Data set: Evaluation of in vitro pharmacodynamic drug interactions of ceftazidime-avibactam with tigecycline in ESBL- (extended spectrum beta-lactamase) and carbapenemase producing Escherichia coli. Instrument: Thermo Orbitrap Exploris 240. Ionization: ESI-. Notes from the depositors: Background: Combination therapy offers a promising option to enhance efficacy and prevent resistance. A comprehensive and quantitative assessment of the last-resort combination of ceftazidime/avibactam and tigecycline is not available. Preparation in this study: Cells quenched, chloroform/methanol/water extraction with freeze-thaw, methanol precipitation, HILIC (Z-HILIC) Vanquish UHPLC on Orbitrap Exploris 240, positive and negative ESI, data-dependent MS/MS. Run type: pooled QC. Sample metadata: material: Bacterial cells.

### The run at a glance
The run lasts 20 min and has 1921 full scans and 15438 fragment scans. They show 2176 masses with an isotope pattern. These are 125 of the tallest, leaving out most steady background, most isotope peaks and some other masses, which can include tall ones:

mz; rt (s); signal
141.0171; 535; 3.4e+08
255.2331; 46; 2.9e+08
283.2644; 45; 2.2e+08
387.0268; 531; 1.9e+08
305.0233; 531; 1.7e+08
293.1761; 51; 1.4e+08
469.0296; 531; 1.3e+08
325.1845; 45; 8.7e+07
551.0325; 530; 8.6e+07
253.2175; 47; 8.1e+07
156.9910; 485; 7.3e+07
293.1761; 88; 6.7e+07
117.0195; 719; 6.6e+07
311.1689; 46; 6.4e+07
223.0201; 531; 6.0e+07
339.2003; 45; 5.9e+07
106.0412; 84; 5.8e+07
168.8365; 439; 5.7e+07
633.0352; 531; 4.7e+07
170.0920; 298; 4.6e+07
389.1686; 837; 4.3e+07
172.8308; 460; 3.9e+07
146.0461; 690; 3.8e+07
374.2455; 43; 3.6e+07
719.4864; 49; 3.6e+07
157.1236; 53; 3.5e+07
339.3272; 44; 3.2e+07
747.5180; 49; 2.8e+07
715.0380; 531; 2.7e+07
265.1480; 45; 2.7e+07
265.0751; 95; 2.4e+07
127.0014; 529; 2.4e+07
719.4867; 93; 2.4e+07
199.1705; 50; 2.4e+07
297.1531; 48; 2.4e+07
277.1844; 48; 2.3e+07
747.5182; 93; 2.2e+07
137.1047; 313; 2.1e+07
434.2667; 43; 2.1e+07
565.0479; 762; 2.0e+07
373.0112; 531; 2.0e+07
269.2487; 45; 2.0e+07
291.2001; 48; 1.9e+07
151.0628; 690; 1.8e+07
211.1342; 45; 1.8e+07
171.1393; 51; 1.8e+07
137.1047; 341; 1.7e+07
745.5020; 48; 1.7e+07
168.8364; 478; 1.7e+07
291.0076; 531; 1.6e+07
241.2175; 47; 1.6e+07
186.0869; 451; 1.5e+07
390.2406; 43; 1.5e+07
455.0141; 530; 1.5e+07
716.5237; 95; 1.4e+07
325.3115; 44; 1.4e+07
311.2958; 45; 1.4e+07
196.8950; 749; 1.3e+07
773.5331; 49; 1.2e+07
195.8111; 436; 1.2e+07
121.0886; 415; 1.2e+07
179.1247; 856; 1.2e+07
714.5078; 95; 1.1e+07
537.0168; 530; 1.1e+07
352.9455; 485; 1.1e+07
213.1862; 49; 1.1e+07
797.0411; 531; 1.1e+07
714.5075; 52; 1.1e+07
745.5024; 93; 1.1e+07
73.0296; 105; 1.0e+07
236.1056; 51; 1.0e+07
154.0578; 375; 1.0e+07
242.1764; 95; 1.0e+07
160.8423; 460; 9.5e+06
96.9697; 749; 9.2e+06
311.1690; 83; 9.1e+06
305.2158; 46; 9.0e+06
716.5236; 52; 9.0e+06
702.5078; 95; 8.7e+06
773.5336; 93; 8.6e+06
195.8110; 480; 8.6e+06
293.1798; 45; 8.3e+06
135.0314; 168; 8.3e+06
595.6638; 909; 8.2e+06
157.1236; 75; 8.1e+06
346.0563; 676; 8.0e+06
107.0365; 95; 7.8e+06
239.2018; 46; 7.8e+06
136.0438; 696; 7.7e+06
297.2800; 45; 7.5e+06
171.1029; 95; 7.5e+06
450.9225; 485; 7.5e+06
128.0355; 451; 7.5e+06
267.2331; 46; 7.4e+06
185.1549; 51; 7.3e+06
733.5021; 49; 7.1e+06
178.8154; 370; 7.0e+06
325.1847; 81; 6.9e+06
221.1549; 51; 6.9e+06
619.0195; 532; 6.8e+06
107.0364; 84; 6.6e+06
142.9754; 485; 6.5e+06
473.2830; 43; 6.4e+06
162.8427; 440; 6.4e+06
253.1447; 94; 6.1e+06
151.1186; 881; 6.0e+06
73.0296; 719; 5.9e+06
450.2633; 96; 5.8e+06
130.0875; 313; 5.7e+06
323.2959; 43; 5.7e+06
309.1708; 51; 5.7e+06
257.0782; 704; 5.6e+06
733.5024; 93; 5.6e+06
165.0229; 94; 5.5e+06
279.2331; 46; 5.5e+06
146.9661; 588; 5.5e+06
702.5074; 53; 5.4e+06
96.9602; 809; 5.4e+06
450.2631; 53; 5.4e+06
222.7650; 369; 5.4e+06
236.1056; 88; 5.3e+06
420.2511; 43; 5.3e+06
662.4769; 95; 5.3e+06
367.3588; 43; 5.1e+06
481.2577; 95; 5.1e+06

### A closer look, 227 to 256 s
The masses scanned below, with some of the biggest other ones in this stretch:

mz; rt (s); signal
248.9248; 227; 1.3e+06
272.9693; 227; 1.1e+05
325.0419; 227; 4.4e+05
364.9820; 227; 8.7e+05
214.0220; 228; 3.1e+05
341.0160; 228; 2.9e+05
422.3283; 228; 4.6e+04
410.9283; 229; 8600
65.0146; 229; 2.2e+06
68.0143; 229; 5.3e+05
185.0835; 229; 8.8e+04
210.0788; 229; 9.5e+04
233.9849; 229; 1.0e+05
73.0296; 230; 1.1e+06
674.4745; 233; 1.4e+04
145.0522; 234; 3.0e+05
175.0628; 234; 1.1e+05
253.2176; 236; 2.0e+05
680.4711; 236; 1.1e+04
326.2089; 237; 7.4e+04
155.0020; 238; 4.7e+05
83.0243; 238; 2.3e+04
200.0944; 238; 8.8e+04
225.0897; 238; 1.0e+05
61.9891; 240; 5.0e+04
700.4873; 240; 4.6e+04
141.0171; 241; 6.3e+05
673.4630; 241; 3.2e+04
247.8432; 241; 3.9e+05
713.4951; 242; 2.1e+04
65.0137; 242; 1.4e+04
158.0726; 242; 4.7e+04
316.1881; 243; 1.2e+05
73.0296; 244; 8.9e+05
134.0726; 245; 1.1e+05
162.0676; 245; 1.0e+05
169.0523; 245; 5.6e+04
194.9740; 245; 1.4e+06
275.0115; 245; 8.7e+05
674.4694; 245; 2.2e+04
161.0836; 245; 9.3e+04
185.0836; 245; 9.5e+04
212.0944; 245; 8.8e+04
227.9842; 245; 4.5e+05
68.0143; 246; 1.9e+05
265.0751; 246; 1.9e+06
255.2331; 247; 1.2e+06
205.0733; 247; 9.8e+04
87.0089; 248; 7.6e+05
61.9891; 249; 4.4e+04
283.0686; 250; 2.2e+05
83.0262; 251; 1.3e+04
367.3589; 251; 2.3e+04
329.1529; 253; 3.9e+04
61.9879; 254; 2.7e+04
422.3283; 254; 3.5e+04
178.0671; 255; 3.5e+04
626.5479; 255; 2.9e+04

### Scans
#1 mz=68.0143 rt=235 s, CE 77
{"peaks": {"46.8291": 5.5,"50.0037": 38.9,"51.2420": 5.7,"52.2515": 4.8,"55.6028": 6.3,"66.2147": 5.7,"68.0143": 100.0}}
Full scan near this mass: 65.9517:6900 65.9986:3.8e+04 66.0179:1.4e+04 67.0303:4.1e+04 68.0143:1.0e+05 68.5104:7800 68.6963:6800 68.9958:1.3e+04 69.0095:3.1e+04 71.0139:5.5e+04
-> Likely formula C3H3NO ([M-H]-, ion C3H2NO-). A better scan would help confirm this. Estimated probability 0.84.
Ranked candidates for C3H3NO [M-H]-: Propiolamide, C#CC(N)=O, p=0.07; 2-aminocycloprop-2-en-1-one, Nc1cc1=O, p=0.07; 3-iminoprop-2-enal, N=C=CC=O, p=0.05; none of these, p=0.81
Peak formulas, by exact mass: 50.0037 = C3N- loss of H2O; 68.0143 = precursor

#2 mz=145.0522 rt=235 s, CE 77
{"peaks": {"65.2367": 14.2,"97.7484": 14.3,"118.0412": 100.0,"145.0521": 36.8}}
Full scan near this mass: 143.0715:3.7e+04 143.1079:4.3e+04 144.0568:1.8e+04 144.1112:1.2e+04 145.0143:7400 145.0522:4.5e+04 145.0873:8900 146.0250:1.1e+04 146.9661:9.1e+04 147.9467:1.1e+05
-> Ion formula C7H5N4-; adduct and structure open. A better scan would help confirm this. Estimated probability 0.98.
Peak formulas, by exact mass: 118.0412 = C6H4N3- loss of HCN; 145.0521 = precursor

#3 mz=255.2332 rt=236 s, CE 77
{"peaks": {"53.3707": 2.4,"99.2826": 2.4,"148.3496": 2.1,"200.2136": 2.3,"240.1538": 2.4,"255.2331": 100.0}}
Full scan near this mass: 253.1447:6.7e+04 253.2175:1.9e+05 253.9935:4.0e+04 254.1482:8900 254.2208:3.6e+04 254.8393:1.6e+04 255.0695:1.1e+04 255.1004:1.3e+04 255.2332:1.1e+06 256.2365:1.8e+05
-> Ion formula C16H31O2-; adduct and structure open. A better scan would help confirm this.

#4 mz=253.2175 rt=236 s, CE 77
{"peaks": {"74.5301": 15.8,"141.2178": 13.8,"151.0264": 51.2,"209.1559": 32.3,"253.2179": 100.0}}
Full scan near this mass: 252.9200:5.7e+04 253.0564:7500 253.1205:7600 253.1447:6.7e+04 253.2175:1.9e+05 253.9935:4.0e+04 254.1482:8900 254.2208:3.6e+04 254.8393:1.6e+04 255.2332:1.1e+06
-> Ion formula C16H29O2-; adduct and structure open. A better scan would help confirm this.

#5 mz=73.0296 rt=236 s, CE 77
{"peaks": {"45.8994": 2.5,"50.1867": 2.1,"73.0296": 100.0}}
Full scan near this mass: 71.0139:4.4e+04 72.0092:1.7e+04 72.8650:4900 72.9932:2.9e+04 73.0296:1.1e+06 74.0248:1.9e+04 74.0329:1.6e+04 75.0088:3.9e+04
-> Ion formula probably C3H5O2-. A better scan would help confirm this.

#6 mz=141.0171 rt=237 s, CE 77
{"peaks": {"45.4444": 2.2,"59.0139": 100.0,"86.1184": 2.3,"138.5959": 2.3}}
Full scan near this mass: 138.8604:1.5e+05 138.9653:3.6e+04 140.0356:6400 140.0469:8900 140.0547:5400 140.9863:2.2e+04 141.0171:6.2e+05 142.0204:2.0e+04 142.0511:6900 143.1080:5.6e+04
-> Probably not a sample metabolite as such: salt cluster ion, C4H6O4Na-. A better scan would help confirm this. Estimated probability 0.95.

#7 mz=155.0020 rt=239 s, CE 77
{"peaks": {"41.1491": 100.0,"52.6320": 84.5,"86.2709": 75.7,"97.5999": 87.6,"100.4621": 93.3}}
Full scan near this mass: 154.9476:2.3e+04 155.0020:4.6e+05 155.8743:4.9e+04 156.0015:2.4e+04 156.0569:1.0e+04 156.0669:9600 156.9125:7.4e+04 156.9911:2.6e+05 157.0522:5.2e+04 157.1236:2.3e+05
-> Ion formula probably C3H7O5S-. A better scan would help confirm this. Some main peaks are unassigned, so the spectrum may be mixed.

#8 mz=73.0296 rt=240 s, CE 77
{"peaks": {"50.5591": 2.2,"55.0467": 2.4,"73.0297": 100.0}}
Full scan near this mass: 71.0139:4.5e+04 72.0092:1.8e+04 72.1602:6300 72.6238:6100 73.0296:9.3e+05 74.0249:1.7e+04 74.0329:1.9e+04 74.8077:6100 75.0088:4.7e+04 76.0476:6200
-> Ion formula probably C3H5O2-. A better scan would help confirm this.

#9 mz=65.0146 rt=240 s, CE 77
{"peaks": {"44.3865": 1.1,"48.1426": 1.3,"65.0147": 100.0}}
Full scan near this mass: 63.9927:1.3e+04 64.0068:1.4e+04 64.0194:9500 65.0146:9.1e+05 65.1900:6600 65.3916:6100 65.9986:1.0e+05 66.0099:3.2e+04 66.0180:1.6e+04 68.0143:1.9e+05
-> Ion formula probably C3HN2-. A better scan would help confirm this.

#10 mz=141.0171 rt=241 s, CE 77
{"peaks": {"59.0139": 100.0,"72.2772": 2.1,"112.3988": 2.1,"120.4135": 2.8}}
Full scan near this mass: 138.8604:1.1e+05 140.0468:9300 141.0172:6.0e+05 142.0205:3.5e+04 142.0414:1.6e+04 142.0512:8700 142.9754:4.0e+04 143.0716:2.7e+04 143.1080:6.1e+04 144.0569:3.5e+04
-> Probably not a sample metabolite as such: salt cluster ion, C4H6O4Na-. A better scan would help confirm this. Estimated probability 0.95.

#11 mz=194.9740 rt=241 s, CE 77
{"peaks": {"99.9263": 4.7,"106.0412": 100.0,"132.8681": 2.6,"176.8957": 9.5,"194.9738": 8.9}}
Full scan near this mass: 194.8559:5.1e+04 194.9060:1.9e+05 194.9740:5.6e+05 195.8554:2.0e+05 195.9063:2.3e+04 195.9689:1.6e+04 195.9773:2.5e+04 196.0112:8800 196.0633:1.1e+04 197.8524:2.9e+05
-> Reads as inorganic or metal-containing ion. A better scan would help confirm this. Estimated probability 0.78.

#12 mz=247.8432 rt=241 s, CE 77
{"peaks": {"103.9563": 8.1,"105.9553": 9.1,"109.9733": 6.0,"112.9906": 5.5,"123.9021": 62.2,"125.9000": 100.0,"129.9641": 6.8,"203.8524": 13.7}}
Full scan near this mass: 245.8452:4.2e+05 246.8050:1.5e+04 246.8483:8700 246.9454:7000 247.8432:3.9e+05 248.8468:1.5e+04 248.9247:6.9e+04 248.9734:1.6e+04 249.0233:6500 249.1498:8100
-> Reads as inorganic or metal-containing ion. Estimated probability 0.80.

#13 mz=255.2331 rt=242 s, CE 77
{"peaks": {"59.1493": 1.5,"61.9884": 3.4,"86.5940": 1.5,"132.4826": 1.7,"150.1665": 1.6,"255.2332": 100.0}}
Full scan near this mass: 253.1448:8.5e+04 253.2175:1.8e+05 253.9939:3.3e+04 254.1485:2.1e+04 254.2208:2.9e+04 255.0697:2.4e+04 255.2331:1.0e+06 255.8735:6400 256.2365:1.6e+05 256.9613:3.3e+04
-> Ion formula C16H31O2-; adduct and structure open. A better scan would help confirm this.

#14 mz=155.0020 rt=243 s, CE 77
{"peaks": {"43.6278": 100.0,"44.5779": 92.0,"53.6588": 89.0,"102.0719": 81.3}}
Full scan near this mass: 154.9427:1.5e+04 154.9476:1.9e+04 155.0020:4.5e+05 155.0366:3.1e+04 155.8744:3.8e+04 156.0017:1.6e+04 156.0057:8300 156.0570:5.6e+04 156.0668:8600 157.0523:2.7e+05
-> Ion formula probably C3H7O5S-. A better scan would help confirm this. Some main peaks are unassigned, so the spectrum may be mixed.

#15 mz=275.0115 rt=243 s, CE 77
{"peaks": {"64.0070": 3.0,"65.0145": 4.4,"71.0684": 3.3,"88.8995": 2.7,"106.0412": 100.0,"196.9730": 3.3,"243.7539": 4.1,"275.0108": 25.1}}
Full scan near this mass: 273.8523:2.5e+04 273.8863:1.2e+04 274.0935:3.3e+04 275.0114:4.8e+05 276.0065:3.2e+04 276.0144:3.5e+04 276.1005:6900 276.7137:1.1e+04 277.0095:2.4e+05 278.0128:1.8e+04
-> Ranked ion formulas (unconfirmed): C9H9Cl2N4O2-, score 0.08. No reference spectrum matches.

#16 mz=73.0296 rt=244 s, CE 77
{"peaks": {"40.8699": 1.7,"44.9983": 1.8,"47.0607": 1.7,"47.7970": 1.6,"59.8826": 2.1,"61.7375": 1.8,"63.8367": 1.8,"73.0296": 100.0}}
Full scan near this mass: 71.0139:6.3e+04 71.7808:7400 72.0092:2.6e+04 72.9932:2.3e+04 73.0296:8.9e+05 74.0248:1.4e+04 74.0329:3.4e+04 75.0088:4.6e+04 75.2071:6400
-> Ion formula C3H5O2-; adduct and structure open. A better scan would help confirm this.

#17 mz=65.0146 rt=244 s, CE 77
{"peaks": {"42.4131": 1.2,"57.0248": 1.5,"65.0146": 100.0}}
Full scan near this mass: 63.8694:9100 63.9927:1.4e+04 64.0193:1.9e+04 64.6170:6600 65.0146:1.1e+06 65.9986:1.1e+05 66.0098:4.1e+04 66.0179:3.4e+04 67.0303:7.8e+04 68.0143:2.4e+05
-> Ion formula probably C3HN2-. A better scan would help confirm this.

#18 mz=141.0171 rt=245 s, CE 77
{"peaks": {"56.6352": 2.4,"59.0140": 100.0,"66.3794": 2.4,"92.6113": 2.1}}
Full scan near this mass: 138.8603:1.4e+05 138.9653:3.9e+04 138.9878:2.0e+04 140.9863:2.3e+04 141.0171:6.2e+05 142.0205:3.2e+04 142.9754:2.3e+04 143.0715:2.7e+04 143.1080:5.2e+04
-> Ion formula probably C4H6NaO4-. Another ion of the same compound would help confirm this. Estimated probability 0.89.
Peak formulas, by exact mass: 59.0140 = C2H3O2- loss of C2H3NaO2

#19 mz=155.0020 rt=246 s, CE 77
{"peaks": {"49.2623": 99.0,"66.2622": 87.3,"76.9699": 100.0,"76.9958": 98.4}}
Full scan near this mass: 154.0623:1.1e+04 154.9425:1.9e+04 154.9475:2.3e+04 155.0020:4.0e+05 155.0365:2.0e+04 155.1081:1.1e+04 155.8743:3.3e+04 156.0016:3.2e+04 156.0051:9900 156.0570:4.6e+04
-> Ion formula probably C3H7O5S-. A better scan would help confirm this.

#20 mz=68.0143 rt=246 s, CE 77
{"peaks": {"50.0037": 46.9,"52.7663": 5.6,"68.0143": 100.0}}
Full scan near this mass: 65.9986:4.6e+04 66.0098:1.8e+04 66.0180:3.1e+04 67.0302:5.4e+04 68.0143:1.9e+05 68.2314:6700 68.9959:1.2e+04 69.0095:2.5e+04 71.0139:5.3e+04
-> Likely formula C3H3NO ([M-H]-, ion C3H2NO-). A better scan would help confirm this. Estimated probability 0.84.
Ranked candidates for C3H3NO [M-H]-: 2-aminocycloprop-2-en-1-one, Nc1cc1=O, p=0.24; Propiolamide, C#CC(N)=O, p=0.07; 1-azabicyclo[1.1.0]butan-2-one, O=C1C2CN12, p=0.04; none of these, p=0.65
Peak formulas, by exact mass: 50.0037 = C3N- loss of H2O; 68.0143 = precursor

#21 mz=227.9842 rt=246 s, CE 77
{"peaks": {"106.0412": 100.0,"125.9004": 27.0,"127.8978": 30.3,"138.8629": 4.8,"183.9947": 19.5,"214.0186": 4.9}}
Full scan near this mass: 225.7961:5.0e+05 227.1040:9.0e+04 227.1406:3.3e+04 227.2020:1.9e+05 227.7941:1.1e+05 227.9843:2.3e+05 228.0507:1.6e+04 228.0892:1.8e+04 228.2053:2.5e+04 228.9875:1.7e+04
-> Losses from the precursor: CO2 to 183.9947. No formula scored well. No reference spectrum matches.

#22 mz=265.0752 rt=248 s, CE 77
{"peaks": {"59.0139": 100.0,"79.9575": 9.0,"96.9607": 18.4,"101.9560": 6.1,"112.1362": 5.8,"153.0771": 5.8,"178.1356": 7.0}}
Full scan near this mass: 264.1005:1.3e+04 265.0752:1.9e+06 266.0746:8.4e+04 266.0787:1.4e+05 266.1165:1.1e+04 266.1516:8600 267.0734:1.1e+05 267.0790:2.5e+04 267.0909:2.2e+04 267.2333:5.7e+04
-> Ion formula C10H17O6S-; adduct and structure open. A better scan would help confirm this. Estimated probability 0.93.
Peak formulas, by exact mass: 59.0139 = C2H3O2-; 96.9607 = HO4S- loss of C10H16O2; 153.0771 = C5H13O5- loss of C5H4OS

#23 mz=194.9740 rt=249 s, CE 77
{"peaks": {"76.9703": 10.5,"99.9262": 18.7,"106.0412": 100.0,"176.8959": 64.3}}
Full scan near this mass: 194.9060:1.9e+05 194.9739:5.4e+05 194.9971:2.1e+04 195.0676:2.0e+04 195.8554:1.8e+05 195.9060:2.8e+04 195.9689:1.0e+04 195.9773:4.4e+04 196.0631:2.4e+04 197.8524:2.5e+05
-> Reads as inorganic or metal-containing ion. A better scan would help confirm this. Estimated probability 0.78.

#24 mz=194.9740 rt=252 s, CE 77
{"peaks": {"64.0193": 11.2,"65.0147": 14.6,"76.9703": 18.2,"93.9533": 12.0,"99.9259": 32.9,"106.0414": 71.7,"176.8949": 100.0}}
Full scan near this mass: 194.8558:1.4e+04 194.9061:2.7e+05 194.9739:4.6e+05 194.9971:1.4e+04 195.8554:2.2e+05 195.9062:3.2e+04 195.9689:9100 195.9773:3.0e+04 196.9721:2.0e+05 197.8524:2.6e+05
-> Reads as inorganic or metal-containing ion. A better scan would help confirm this. Estimated probability 0.78.

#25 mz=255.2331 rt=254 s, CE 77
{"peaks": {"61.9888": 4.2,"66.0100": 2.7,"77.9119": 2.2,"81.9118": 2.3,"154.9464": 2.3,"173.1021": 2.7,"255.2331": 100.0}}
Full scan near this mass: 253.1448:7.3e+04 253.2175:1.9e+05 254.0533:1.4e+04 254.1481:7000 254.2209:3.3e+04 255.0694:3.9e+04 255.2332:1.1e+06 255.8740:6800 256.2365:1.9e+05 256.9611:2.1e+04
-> Ion formula probably C16H31O2-.

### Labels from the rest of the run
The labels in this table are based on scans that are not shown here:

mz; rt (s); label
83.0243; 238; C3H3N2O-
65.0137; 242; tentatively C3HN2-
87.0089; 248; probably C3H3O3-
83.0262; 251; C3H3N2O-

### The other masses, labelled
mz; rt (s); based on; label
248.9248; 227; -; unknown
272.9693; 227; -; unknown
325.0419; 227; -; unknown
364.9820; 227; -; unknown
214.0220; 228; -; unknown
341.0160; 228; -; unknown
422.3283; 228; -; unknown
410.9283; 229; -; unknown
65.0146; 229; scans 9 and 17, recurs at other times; tentatively C3HN2- (perhaps background, or a peak's tail)
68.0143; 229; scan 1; probably C3H3NO [M-H]-
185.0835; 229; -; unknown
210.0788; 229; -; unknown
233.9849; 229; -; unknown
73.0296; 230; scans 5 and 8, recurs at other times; tentatively C3H5O2- (perhaps background, or a peak's tail)
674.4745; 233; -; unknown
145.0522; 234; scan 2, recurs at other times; probably C7H5N4- (perhaps background, or a peak's tail)
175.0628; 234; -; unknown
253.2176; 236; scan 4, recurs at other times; probably C16H29O2- (perhaps background, or a peak's tail)
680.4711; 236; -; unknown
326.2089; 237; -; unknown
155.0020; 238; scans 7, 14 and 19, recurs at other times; tentatively C3H7O5S- (the spectrum may be mixed) (perhaps background, or a peak's tail)
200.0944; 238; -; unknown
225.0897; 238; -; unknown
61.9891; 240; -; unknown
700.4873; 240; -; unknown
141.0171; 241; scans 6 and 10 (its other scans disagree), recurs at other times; probably a salt cluster ion (perhaps background, or a peak's tail)
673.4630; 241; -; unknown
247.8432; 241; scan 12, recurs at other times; probably an inorganic or metal-containing ion (perhaps background, or a peak's tail)
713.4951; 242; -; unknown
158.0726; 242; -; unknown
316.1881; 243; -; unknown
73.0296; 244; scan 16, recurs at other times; probably C3H5O2- (perhaps background, or a peak's tail)
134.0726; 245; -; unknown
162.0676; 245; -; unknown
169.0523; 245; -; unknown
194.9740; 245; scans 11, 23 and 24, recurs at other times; probably an inorganic or metal-containing ion (perhaps background, or a peak's tail)
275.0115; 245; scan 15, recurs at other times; unknown (perhaps background, or a peak's tail)
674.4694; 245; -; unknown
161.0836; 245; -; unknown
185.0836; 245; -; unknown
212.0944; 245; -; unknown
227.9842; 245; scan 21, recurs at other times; unknown (perhaps background, or a peak's tail)
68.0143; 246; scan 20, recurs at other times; probably C3H3NO [M-H]- (perhaps background, or a peak's tail)
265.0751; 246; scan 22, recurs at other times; probably C10H17O6S- (perhaps background, or a peak's tail)
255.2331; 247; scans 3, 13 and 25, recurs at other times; probably C16H31O2- (perhaps background, or a peak's tail)
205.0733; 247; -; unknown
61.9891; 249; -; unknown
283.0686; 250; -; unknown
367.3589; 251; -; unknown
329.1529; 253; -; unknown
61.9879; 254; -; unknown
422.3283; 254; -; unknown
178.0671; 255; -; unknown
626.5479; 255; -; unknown